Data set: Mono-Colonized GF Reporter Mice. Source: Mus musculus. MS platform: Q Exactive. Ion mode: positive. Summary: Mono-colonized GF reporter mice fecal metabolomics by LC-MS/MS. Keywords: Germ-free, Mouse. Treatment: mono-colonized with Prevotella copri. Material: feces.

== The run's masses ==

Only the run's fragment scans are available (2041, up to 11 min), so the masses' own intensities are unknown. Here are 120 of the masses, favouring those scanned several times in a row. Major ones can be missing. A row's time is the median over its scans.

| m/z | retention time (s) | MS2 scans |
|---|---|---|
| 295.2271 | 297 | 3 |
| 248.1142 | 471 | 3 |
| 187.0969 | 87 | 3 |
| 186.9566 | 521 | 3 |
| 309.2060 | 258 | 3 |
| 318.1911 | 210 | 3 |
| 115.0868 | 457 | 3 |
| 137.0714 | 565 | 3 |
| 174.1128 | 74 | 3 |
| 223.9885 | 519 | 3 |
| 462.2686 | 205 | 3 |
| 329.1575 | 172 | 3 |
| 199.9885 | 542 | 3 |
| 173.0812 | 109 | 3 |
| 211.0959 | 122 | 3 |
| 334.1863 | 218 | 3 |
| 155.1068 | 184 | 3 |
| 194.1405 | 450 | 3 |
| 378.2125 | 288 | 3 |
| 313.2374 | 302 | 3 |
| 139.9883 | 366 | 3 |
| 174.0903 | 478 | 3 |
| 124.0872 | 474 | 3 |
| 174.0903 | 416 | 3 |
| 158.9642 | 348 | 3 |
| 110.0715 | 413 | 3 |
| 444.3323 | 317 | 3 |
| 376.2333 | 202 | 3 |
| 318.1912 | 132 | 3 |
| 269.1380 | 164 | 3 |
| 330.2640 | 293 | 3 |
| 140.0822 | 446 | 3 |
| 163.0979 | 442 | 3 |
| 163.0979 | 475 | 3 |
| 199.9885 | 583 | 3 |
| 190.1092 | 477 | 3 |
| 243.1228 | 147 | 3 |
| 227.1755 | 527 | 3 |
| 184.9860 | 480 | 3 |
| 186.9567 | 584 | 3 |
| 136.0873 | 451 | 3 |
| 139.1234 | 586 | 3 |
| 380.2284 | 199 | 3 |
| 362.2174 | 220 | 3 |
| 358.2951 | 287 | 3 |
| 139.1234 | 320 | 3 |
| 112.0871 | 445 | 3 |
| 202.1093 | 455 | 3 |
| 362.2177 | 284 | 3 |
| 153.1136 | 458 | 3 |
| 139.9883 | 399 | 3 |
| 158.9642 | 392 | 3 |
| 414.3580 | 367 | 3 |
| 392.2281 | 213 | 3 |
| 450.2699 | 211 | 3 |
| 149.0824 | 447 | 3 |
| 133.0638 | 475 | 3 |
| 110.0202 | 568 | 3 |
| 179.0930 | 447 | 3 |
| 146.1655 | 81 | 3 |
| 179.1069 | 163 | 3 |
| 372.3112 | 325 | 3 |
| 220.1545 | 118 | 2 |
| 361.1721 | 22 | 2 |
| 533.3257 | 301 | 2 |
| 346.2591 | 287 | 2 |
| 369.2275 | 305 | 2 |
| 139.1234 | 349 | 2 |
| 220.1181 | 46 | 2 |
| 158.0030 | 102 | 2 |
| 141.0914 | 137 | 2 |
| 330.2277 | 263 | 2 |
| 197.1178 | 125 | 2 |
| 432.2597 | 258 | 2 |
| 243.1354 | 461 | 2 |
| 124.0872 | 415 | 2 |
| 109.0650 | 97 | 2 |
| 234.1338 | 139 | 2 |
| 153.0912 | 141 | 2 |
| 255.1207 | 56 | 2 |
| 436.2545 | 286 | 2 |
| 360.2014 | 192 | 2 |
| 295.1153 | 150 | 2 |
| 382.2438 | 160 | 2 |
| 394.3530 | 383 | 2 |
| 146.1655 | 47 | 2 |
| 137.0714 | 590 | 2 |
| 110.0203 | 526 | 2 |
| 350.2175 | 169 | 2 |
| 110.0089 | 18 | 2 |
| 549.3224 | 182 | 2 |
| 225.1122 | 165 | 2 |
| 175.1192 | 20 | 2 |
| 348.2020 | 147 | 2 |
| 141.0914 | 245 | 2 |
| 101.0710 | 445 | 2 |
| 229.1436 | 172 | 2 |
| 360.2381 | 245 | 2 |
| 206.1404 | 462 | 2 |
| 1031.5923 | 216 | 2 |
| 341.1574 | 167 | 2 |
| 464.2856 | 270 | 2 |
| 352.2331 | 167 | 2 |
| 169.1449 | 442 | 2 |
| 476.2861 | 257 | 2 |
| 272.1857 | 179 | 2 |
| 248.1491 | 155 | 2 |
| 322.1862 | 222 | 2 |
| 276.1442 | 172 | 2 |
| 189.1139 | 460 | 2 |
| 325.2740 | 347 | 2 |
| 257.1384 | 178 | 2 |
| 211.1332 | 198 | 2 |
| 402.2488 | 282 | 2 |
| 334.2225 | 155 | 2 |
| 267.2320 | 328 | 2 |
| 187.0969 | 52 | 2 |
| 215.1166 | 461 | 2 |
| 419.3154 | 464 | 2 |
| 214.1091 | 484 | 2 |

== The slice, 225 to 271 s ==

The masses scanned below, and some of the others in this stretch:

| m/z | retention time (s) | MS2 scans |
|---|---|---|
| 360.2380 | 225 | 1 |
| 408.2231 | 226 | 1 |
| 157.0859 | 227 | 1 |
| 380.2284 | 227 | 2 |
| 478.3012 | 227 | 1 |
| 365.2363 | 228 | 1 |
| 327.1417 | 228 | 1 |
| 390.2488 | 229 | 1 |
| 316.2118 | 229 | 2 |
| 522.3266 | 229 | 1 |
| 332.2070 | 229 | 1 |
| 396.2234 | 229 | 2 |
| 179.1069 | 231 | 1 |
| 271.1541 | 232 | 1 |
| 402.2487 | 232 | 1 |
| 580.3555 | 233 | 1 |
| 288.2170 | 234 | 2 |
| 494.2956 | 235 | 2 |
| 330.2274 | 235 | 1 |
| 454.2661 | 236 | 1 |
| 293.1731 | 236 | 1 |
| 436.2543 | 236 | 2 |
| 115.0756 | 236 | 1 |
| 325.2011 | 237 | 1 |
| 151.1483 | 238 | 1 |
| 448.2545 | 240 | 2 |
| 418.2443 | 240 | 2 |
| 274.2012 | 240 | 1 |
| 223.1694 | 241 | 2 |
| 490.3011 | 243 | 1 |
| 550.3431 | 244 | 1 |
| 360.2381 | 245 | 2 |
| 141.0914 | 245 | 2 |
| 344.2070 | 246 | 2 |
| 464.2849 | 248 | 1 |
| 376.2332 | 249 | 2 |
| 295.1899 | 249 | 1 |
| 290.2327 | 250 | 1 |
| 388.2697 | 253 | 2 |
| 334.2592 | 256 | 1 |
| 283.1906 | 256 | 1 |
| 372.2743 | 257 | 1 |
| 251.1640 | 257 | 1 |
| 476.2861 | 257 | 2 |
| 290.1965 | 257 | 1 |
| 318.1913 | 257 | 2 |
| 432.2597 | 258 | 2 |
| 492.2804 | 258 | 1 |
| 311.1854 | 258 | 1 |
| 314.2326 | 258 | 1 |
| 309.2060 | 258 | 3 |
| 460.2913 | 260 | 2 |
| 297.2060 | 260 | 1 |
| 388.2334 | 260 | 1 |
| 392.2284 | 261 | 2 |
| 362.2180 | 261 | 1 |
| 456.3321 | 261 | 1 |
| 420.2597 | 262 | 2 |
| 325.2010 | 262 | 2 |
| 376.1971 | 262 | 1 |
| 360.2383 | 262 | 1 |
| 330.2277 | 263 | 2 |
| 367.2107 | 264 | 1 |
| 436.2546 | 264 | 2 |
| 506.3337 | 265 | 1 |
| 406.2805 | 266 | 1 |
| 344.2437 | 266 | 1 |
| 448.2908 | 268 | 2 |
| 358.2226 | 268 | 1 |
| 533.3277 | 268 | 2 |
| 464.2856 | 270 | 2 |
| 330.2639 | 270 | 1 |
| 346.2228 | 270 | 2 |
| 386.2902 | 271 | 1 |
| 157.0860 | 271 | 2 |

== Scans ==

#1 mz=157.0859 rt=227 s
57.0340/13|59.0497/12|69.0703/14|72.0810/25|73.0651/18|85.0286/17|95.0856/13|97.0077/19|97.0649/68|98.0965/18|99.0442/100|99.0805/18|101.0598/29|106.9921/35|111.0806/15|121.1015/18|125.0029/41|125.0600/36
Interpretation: Ion C8H13O3+, likely [M+H]+ of C8H12O3; structure open. (p = 0.72).
Assigned peaks:
125.0600 C7H9O2+ (CH4O lost)
111.0806 C7H11O+ (CH2O2 lost)
101.0598 C5H9O2+ (C3H4O lost)
99.0805 C6H11O+ (C2H2O2 lost)
99.0442 C5H7O2+ (C3H6O lost)
97.0649 C6H9O+ (C2H4O2 lost)
95.0856 C7H11+ (CH2O3 lost)
85.0286 C4H5O2+ (C4H8O lost)
73.0651 C4H9O+ (C4H4O2 lost)
69.0703 C5H9+ (C3H4O3 lost)
59.0497 C3H7O+ (C5H6O2 lost)
57.0340 C3H5O+

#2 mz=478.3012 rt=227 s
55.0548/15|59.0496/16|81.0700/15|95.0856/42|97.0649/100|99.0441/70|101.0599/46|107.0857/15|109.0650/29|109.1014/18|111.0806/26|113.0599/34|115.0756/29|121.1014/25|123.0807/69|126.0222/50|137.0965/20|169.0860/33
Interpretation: Ion C23H44NO9+, likely [M+NH4]+ of C23H40O9; structure open. (p = 0.83).
Assigned peaks:
169.0860 C9H13O3+
115.0756 C6H11O2+
113.0599 C6H9O2+
111.0806 C7H11O+
109.1014 C8H13+
109.0650 C7H9O+
107.0857 C8H11+
101.0599 C5H9O2+
99.0441 C5H7O2+
97.0649 C6H9O+
95.0856 C7H11+
81.0700 C6H9+
59.0496 C3H7O+
55.0548 C4H7+

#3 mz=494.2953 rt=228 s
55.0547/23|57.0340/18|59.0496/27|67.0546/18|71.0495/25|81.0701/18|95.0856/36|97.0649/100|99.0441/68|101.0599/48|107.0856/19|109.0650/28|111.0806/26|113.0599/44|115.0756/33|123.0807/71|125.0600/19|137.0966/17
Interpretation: Ion C23H44NO10+, likely [M+NH4]+ of C23H40O10; structure open. (p = 0.82).
Assigned peaks:
125.0600 C7H9O2+
115.0756 C6H11O2+
113.0599 C6H9O2+
111.0806 C7H11O+
109.0650 C7H9O+
107.0856 C8H11+
101.0599 C5H9O2+
99.0441 C5H7O2+
97.0649 C6H9O+
95.0856 C7H11+
81.0701 C6H9+
71.0495 C4H7O+
67.0546 C5H7+
59.0496 C3H7O+
57.0340 C3H5O+
55.0547 C4H7+

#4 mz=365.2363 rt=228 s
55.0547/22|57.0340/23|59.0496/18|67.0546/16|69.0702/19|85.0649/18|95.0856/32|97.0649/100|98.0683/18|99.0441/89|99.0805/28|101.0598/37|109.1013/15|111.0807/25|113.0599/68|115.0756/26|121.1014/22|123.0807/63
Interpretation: Tentative formulas, best first: C18H37O5S+ 0.77. If right, neutral C18H36O5S, [M+H]+. Under C18H37O5S+: fragment formulas: 115.0756 C6H11O2+, 113.0599 C6H9O2+, 111.0807 C7H11O+, 109.1013 C8H13+, 101.0598 C5H9O2+, 99.0805 C6H11O+, 99.0441 C5H7O2+, 97.0649 C6H9O+, 95.0856 C7H11+, 85.0649 C5H9O+, 69.0702 C5H9+, 67.0546 C5H7+, 59.0496 C3H7O+, 57.0340 C3H5O+, 55.0547 C4H7+. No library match.

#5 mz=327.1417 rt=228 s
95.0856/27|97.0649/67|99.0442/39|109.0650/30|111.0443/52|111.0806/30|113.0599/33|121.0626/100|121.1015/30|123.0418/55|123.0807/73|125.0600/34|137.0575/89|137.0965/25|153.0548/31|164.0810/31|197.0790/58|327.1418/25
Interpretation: Ion C14H24NaO7+, likely [M+Na]+ of C14H24O7; structure open. A better scan would help confirm this. (p = 0.81).
Assigned peaks:
327.1418 C14H24NaO7+ (precursor)
197.0790 C8H14NaO4+
153.0548 C8H9O3+
137.0575 C6H10NaO2+
125.0600 C7H9O2+
123.0418 C5H8NaO2+
121.0626 C6H10NaO+
113.0599 C6H9O2+
111.0806 C7H11O+
111.0443 C6H7O2+
109.0650 C7H9O+
99.0442 C5H7O2+
97.0649 C6H9O+
95.0856 C7H11+

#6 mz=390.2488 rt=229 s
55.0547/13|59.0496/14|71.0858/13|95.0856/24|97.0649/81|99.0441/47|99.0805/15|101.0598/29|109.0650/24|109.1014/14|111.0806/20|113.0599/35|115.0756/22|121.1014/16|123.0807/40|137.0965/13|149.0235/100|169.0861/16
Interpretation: Best ion formula, uncertain: C19H36NO7+. A better scan would help confirm this. (p = 0.80).
Assigned peaks:
169.0861 C9H13O3+
149.0235 C8H5O3+
115.0756 C6H11O2+
113.0599 C6H9O2+
111.0806 C7H11O+
109.1014 C8H13+
109.0650 C7H9O+
101.0598 C5H9O2+
99.0805 C6H11O+
99.0441 C5H7O2+
97.0649 C6H9O+
95.0856 C7H11+
71.0858 C5H11+
59.0496 C3H7O+
55.0547 C4H7+

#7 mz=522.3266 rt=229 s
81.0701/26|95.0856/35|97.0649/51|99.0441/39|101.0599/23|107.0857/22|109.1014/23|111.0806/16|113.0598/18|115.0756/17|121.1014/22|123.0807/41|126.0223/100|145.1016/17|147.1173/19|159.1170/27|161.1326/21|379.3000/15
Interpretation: Best ion formula, uncertain: C29H48NO5S+. This spectrum alone may not be enough to confirm it. (p = 0.68).
Assigned peaks:
379.3000 C27H39O+
161.1326 C12H17+
159.1170 C12H15+
147.1173 C11H15+
145.1016 C11H13+
126.0223 C2H8NO3S+
115.0756 C6H11O2+
113.0598 C6H9O2+
111.0806 C7H11O+
109.1014 C8H13+
107.0857 C8H11+
101.0599 C5H9O2+
99.0441 C5H7O2+
97.0649 C6H9O+
95.0856 C7H11+
81.0701 C6H9+

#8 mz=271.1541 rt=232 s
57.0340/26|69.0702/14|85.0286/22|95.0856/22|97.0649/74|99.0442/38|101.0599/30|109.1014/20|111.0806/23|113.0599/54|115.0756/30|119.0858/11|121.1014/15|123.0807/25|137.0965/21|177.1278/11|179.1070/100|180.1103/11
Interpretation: Ion C14H23O5+, likely [M+H]+ of C14H22O5; structure open. (p = 0.86).
Assigned peaks:
179.1070 C11H15O2+ (C3H8O3 lost)
177.1278 C12H17O+ (C2H6O4 lost)
119.0858 C9H11+
115.0756 C6H11O2+
113.0599 C6H9O2+
111.0806 C7H11O+
109.1014 C8H13+
101.0599 C5H9O2+
99.0442 C5H7O2+
97.0649 C6H9O+
95.0856 C7H11+
85.0286 C4H5O2+
69.0702 C5H9+
57.0340 C3H5O+

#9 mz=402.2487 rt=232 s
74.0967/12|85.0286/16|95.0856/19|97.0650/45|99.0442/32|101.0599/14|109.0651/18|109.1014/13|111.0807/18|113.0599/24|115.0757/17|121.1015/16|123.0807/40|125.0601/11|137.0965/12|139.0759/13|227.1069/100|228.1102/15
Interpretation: Best ion formula, uncertain: C20H36NO7+. (p = 0.80).
Assigned peaks:
139.0759 C8H11O2+
125.0601 C7H9O2+
115.0757 C6H11O2+
113.0599 C6H9O2+
111.0807 C7H11O+
109.1014 C8H13+
109.0651 C7H9O+
101.0599 C5H9O2+
99.0442 C5H7O2+
97.0650 C6H9O+
95.0856 C7H11+
85.0286 C4H5O2+

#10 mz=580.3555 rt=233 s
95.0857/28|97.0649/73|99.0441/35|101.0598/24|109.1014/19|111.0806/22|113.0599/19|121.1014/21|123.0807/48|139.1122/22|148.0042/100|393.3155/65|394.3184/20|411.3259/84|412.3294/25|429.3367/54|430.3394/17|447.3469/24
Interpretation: Fragments with one fitting formula: 139.1122 C9H15O+, 113.0599 C6H9O2+, 111.0806 C7H11O+, 109.1014 C8H13+, 101.0598 C5H9O2+, 99.0441 C5H7O2+, 97.0649 C6H9O+, 95.0857 C7H11+. Formula: undetermined. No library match.

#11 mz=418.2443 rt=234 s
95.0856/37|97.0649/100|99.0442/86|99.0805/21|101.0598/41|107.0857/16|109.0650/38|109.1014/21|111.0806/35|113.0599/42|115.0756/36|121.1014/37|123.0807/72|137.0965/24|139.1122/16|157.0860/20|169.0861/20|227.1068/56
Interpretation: Best ion formula, uncertain: C20H36NO8+. (p = 0.77).
Assigned peaks:
227.1068 C15H15O2+
169.0861 C9H13O3+
157.0860 C8H13O3+
139.1122 C9H15O+
115.0756 C6H11O2+
113.0599 C6H9O2+
111.0806 C7H11O+
109.1014 C8H13+
109.0650 C7H9O+
107.0857 C8H11+
101.0598 C5H9O2+
99.0805 C6H11O+
99.0442 C5H7O2+
97.0649 C6H9O+
95.0856 C7H11+

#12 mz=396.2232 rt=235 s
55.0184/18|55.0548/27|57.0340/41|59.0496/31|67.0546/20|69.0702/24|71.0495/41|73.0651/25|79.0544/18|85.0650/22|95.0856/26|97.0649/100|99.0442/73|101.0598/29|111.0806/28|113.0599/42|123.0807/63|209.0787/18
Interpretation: Ion C17H34NO9+, likely [M+NH4]+ of C17H30O9; structure open. (p = 0.80).
Assigned peaks:
113.0599 C6H9O2+
111.0806 C7H11O+
101.0598 C5H9O2+
99.0442 C5H7O2+
97.0649 C6H9O+
95.0856 C7H11+
85.0650 C5H9O+
79.0544 C6H7+
73.0651 C4H9O+
71.0495 C4H7O+
69.0702 C5H9+
67.0546 C5H7+
59.0496 C3H7O+
57.0340 C3H5O+
55.0548 C4H7+
55.0184 C3H3O+

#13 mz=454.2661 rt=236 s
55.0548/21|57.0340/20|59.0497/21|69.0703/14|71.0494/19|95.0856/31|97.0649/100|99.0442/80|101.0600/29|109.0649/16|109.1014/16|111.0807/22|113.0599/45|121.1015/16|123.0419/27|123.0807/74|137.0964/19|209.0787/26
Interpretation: Ion C20H40NO10+, likely [M+NH4]+ of C20H36O10; structure open. (p = 0.83).
Assigned peaks:
113.0599 C6H9O2+
111.0807 C7H11O+
109.1014 C8H13+
109.0649 C7H9O+
101.0600 C5H9O2+
99.0442 C5H7O2+
97.0649 C6H9O+
95.0856 C7H11+
71.0494 C4H7O+
69.0703 C5H9+
59.0497 C3H7O+
57.0340 C3H5O+
55.0548 C4H7+

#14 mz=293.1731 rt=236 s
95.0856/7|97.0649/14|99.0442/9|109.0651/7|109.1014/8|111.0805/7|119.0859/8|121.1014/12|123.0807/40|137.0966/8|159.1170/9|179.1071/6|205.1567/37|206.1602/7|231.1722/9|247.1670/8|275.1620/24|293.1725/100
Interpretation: Ion C15H26NaO4+, likely [M+Na]+ of C15H26O4; structure open. A better scan would help confirm this. (p = 0.80).
Assigned peaks:
293.1725 C15H26NaO4+ (precursor)
275.1620 C15H24NaO3+ (H2O lost)
247.1670 C14H24NaO2+ (CH2O2 lost)
231.1722 C14H24NaO+ (CH2O3 lost)
205.1567 C12H22NaO+ (C3H4O3 lost)
179.1071 C11H15O2+
159.1170 C12H15+
119.0859 C9H11+
111.0805 C7H11O+
109.1014 C8H13+
109.0651 C7H9O+
99.0442 C5H7O2+
97.0649 C6H9O+
95.0856 C7H11+

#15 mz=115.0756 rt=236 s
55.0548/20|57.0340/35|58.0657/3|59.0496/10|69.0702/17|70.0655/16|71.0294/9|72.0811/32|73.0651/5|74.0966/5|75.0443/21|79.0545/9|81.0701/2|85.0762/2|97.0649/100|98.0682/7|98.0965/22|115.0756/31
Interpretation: Losses from the precursor: H2O to 97.0649, CH2O2 to 69.0702, C2H4O2 to 55.0548. Fragments with one fitting formula: 97.0649 C6H9O+, 75.0443 C3H7O2+, 73.0651 C4H9O+, 70.0655 C4H8N+, 69.0702 C5H9+, 59.0496 C3H7O+, 57.0340 C3H5O+, 55.0548 C4H7+. Often a marker: 70.0655 (proline immonium); isomers are possible. Formula: undetermined. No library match.

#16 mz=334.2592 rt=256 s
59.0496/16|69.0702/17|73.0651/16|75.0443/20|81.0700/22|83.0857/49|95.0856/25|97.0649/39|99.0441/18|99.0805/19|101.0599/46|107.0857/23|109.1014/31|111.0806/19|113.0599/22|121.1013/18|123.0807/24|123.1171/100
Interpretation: Ion C17H36NO5+, likely [M+NH4]+ of C17H32O5; structure open. (p = 0.99).
Assigned peaks:
123.1171 C9H15+
113.0599 C6H9O2+
111.0806 C7H11O+
109.1014 C8H13+
107.0857 C8H11+
101.0599 C5H9O2+
99.0805 C6H11O+
99.0441 C5H7O2+
97.0649 C6H9O+
95.0856 C7H11+
83.0857 C6H11+
81.0700 C6H9+
75.0443 C3H7O2+
73.0651 C4H9O+
69.0702 C5H9+
59.0496 C3H7O+

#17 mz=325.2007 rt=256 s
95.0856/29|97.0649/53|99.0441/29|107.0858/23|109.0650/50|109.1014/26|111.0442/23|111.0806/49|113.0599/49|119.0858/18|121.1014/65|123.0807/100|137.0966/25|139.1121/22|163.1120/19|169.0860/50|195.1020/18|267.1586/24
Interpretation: Ion formula C18H29O5+; adduct and structure open. (p = 0.99).
Assigned peaks:
267.1586 C15H23O4+ (C3H6O lost)
195.1020 C11H15O3+
169.0860 C9H13O3+
163.1120 C11H15O+
139.1121 C9H15O+
119.0858 C9H11+
113.0599 C6H9O2+
111.0806 C7H11O+
111.0442 C6H7O2+
109.1014 C8H13+
109.0650 C7H9O+
107.0858 C8H11+
99.0441 C5H7O2+
97.0649 C6H9O+
95.0856 C7H11+

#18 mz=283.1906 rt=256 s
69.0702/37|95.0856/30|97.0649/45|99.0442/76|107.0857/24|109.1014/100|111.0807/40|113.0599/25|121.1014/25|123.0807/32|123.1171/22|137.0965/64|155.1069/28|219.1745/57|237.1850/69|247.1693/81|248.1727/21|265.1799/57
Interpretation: Ion formula C16H27O4+; adduct and structure open. (p = 0.96).
Assigned peaks:
265.1799 C16H25O3+ (H2O lost)
247.1693 C16H23O2+ (2 H2O lost)
237.1850 C15H25O2+ (CH2O2 lost)
219.1745 C15H23O+ (CH2O2 + H2O lost)
155.1069 C9H15O2+
123.1171 C9H15+
113.0599 C6H9O2+
111.0807 C7H11O+
109.1014 C8H13+
107.0857 C8H11+
99.0442 C5H7O2+
97.0649 C6H9O+
95.0856 C7H11+
69.0702 C5H9+

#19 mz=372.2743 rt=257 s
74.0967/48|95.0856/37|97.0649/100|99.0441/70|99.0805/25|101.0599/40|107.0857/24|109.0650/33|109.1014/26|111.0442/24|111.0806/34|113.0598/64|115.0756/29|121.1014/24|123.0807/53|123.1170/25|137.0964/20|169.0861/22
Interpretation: Ion formula C20H38NO5+; adduct and structure open. (p = 0.99).
Assigned peaks:
169.0861 C9H13O3+
123.1170 C9H15+
115.0756 C6H11O2+
113.0598 C6H9O2+
111.0806 C7H11O+
111.0442 C6H7O2+
109.1014 C8H13+
109.0650 C7H9O+
107.0857 C8H11+
101.0599 C5H9O2+
99.0805 C6H11O+
99.0441 C5H7O2+
97.0649 C6H9O+
95.0856 C7H11+

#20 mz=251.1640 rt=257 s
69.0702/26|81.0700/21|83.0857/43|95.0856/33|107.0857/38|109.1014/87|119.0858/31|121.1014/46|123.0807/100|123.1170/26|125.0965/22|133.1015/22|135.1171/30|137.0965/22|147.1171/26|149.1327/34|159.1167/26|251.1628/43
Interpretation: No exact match. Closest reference: Walleminone, C=C1CC(O)C(O)C(C)C(=O)CC2C1CC2(C)C ([M+H]+ 253.1798), shifted by -2.0157 (-H2). (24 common, 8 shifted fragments) Ion C15H23O3+, neutral C15H22O3. The scaffold is a hypothesis.
Assigned peaks:
251.1628 C15H23O3+ (precursor)
159.1167 C12H15+ (C3H8O3 lost)
149.1327 C11H17+
147.1171 C11H15+
135.1171 C10H15+
133.1015 C10H13+
125.0965 C8H13O+
123.1170 C9H15+
119.0858 C9H11+
109.1014 C8H13+
107.0857 C8H11+
95.0856 C7H11+
83.0857 C6H11+
81.0700 C6H9+
69.0702 C5H9+

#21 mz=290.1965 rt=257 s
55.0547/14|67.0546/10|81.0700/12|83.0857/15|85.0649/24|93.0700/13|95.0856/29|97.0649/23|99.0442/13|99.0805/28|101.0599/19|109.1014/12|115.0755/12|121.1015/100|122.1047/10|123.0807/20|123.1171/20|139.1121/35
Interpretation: Ion formula C14H28NO5+; adduct and structure open. (p = 1.00).
Assigned peaks:
139.1121 C9H15O+
123.1171 C9H15+
115.0755 C6H11O2+
109.1014 C8H13+
101.0599 C5H9O2+
99.0805 C6H11O+
99.0442 C5H7O2+
97.0649 C6H9O+
95.0856 C7H11+
93.0700 C7H9+
85.0649 C5H9O+
83.0857 C6H11+
81.0700 C6H9+
67.0546 C5H7+
55.0547 C4H7+

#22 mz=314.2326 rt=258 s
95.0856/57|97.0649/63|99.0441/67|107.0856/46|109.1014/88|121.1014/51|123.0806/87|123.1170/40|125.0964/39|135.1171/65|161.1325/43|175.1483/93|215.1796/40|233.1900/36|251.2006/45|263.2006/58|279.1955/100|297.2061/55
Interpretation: Ion formula C17H32NO4+; adduct and structure open. (p = 0.99).
Assigned peaks:
297.2061 C17H29O4+ (NH3 lost)
279.1955 C17H27O3+ (H2O + NH3 lost)
251.2006 C16H27O2+ (CH5NO2 lost)
233.1900 C16H25O+
215.1796 C16H23+
161.1325 C12H17+
135.1171 C10H15+
125.0964 C8H13O+
123.1170 C9H15+
109.1014 C8H13+
107.0856 C8H11+
99.0441 C5H7O2+
97.0649 C6H9O+
95.0856 C7H11+

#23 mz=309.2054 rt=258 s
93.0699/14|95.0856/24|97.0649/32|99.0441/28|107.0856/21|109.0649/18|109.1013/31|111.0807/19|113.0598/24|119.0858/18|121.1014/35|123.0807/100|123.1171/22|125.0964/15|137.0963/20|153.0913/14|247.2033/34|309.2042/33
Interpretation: Ion formula C18H29O4+; adduct and structure open. (p = 0.98).
Assigned peaks:
309.2042 C18H29O4+ (precursor)
153.0913 C9H13O2+
125.0964 C8H13O+
123.1171 C9H15+
119.0858 C9H11+
113.0598 C6H9O2+
111.0807 C7H11O+
109.1013 C8H13+
109.0649 C7H9O+
107.0856 C8H11+
99.0441 C5H7O2+
97.0649 C6H9O+
95.0856 C7H11+
93.0699 C7H9+

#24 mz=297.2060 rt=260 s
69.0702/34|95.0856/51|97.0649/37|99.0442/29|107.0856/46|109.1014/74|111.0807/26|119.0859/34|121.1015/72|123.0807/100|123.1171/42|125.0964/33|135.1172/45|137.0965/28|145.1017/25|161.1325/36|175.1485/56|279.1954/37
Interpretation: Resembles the [M+H]+ spectrum of 7-methylidene-10-oxo-4-propan-2-ylundec-5-enoic acid (C=C(C=CC(CCC(=O)O)C(C)C)CCC(C)=O, m/z 253.1798); the precursor differs by +C2H4O. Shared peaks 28, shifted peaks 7. Ion C17H29O4+, neutral C17H28O4. The scaffold is a hypothesis.
Assigned peaks:
279.1954 C17H27O3+ (H2O lost)
175.1485 C13H19+
135.1172 C10H15+
125.0964 C8H13O+
119.0859 C9H11+
111.0807 C7H11O+
109.1014 C8H13+
107.0856 C8H11+
99.0442 C5H7O2+
97.0649 C6H9O+
95.0856 C7H11+
69.0702 C5H9+

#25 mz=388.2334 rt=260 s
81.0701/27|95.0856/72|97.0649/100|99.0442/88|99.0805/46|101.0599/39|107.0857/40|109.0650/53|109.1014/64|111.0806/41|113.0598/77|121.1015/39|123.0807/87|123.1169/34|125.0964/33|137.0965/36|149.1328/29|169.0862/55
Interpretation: Best ion formula, uncertain: C19H34NO7+. (p = 0.80).
Assigned peaks:
169.0862 C9H13O3+
149.1328 C11H17+
125.0964 C8H13O+
123.1169 C9H15+
113.0598 C6H9O2+
111.0806 C7H11O+
109.1014 C8H13+
109.0650 C7H9O+
107.0857 C8H11+
101.0599 C5H9O2+
99.0805 C6H11O+
99.0442 C5H7O2+
97.0649 C6H9O+
95.0856 C7H11+
81.0701 C6H9+

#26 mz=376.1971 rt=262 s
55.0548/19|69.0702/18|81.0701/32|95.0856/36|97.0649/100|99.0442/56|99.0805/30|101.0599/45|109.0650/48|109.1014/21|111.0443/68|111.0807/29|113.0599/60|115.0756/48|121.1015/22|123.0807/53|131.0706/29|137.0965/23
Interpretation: Ion C17H30NO8+, likely [M+NH4]+ of C17H26O8; structure open. (p = 0.90).
Assigned peaks:
131.0706 C6H11O3+
115.0756 C6H11O2+
113.0599 C6H9O2+
111.0807 C7H11O+
111.0443 C6H7O2+
109.1014 C8H13+
109.0650 C7H9O+
101.0599 C5H9O2+
99.0805 C6H11O+
99.0442 C5H7O2+
97.0649 C6H9O+
95.0856 C7H11+
81.0701 C6H9+
69.0702 C5H9+
55.0548 C4H7+

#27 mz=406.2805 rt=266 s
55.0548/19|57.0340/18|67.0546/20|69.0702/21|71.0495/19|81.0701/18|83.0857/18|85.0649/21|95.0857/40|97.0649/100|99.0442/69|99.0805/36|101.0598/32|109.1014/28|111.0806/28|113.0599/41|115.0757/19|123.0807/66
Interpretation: Ion C20H40NO7+, likely [M+NH4]+ of C20H36O7; structure open. (p = 0.98).
Assigned peaks:
115.0757 C6H11O2+
113.0599 C6H9O2+
111.0806 C7H11O+
109.1014 C8H13+
101.0598 C5H9O2+
99.0805 C6H11O+
99.0442 C5H7O2+
97.0649 C6H9O+
95.0857 C7H11+
85.0649 C5H9O+
83.0857 C6H11+
81.0701 C6H9+
71.0495 C4H7O+
69.0702 C5H9+
67.0546 C5H7+
57.0340 C3H5O+
55.0548 C4H7+

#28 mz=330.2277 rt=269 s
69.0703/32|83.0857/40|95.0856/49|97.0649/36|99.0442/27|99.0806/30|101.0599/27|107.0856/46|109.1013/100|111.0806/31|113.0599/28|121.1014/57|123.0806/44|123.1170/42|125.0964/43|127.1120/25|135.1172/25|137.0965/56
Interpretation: Ion C17H32NO5+, likely [M+NH4]+ of C17H28O5; structure open. (p = 0.96).
Assigned peaks:
135.1172 C10H15+
127.1120 C8H15O+
125.0964 C8H13O+
123.1170 C9H15+
113.0599 C6H9O2+
111.0806 C7H11O+
109.1013 C8H13+
107.0856 C8H11+
101.0599 C5H9O2+
99.0806 C6H11O+
99.0442 C5H7O2+
97.0649 C6H9O+
95.0856 C7H11+
83.0857 C6H11+
69.0703 C5H9+

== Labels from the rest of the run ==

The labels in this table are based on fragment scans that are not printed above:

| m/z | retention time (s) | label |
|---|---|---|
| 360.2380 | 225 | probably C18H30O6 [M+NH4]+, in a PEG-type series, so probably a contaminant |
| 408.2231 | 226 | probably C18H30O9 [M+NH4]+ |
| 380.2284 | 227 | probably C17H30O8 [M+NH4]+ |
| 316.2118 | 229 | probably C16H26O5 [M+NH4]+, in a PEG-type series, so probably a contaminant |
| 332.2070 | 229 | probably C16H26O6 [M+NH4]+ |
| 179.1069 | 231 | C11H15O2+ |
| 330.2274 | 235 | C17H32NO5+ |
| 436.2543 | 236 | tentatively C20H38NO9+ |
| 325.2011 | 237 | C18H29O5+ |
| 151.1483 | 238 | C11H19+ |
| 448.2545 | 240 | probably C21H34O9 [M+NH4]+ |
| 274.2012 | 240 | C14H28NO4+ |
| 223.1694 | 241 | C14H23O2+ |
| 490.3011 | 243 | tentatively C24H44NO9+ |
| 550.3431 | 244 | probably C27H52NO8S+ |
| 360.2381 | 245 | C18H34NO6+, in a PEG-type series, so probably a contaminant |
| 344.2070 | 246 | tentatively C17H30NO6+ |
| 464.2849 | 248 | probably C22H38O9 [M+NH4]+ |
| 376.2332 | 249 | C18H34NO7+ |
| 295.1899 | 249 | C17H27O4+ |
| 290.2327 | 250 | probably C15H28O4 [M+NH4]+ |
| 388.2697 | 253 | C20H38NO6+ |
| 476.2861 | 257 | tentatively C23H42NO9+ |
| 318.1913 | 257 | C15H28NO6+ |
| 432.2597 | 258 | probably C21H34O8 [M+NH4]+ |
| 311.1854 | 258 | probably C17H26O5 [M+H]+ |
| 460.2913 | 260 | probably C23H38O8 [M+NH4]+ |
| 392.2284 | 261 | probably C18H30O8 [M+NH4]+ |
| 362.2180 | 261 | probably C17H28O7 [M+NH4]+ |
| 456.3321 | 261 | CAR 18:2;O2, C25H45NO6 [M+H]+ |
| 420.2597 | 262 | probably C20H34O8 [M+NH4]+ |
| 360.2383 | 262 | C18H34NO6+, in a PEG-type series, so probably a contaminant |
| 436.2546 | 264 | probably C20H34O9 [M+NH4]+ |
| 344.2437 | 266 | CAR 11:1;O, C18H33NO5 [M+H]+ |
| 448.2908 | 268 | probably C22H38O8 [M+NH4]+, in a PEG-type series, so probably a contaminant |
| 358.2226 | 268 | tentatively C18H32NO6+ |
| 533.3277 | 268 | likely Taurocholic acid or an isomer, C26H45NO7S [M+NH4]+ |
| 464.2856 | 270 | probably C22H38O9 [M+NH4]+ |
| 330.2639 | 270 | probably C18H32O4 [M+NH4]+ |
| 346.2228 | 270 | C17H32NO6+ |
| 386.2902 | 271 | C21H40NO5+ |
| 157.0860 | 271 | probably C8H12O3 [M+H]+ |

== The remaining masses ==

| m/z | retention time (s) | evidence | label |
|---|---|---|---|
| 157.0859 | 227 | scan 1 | probably C8H12O3 [M+H]+ |
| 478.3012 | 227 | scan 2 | probably C23H40O9 [M+NH4]+ |
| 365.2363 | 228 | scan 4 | unknown |
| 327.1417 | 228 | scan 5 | probably C14H24O7 [M+Na]+ |
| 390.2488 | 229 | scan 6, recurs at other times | tentatively C19H36NO7+ (perhaps background, or a peak's tail) |
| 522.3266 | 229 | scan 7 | tentatively C29H48NO5S+ |
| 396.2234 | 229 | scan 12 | probably C17H30O9 [M+NH4]+ |
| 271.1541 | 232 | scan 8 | probably C14H22O5 [M+H]+ |
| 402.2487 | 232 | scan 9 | tentatively C20H36NO7+ |
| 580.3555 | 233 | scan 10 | unknown |
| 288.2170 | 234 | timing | probably [M+NH4]+ of the molecule that gives 293.1731 (C15H26O4) |
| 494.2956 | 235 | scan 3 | probably C23H40O10 [M+NH4]+ |
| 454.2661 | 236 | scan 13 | probably C20H36O10 [M+NH4]+ |
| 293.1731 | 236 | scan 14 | probably C15H26O4 [M+Na]+ |
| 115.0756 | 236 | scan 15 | unknown |
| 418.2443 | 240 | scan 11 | tentatively C20H36NO8+, in a PEG-type series, so probably a contaminant |
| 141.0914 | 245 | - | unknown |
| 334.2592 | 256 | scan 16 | probably C17H32O5 [M+NH4]+ |
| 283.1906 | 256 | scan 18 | C16H27O4+ |
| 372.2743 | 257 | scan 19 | C20H38NO5+ |
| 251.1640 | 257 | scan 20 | probably C15H22O3 [M+H]+ |
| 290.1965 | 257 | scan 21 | C14H28NO5+ |
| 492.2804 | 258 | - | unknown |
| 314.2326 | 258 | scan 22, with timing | probably [M+NH4]+ of the molecule that gives 297.2060 (C17H28O4) |
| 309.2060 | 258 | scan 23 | C18H29O4+ |
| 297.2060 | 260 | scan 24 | probably C17H28O4 [M+H]+ |
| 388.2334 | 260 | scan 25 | tentatively C19H34NO7+ |
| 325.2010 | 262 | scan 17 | C18H29O5+ |
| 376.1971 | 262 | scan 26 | probably C17H26O8 [M+NH4]+ |
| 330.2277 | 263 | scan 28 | probably C17H28O5 [M+NH4]+ |
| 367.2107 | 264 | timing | probably [M+H-2H2O]+ of the molecule that gives 420.2597 (C20H34O8) |
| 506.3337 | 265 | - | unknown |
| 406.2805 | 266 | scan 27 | probably C20H36O7 [M+NH4]+ |

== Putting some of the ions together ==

- At 236 s, 2 masses probably come from one molecule, C15H26O4: 293.1731 [M+Na]+ and 288.2170 [M+NH4]+.
- At 260 s, 2 masses probably come from one molecule, C17H28O4: 297.2060 [M+H]+ and 314.2326 [M+NH4]+.
- At 262 s, 2 masses probably come from one molecule, C20H34O8: 420.2597 [M+NH4]+ and 367.2107 [M+H-2H2O]+.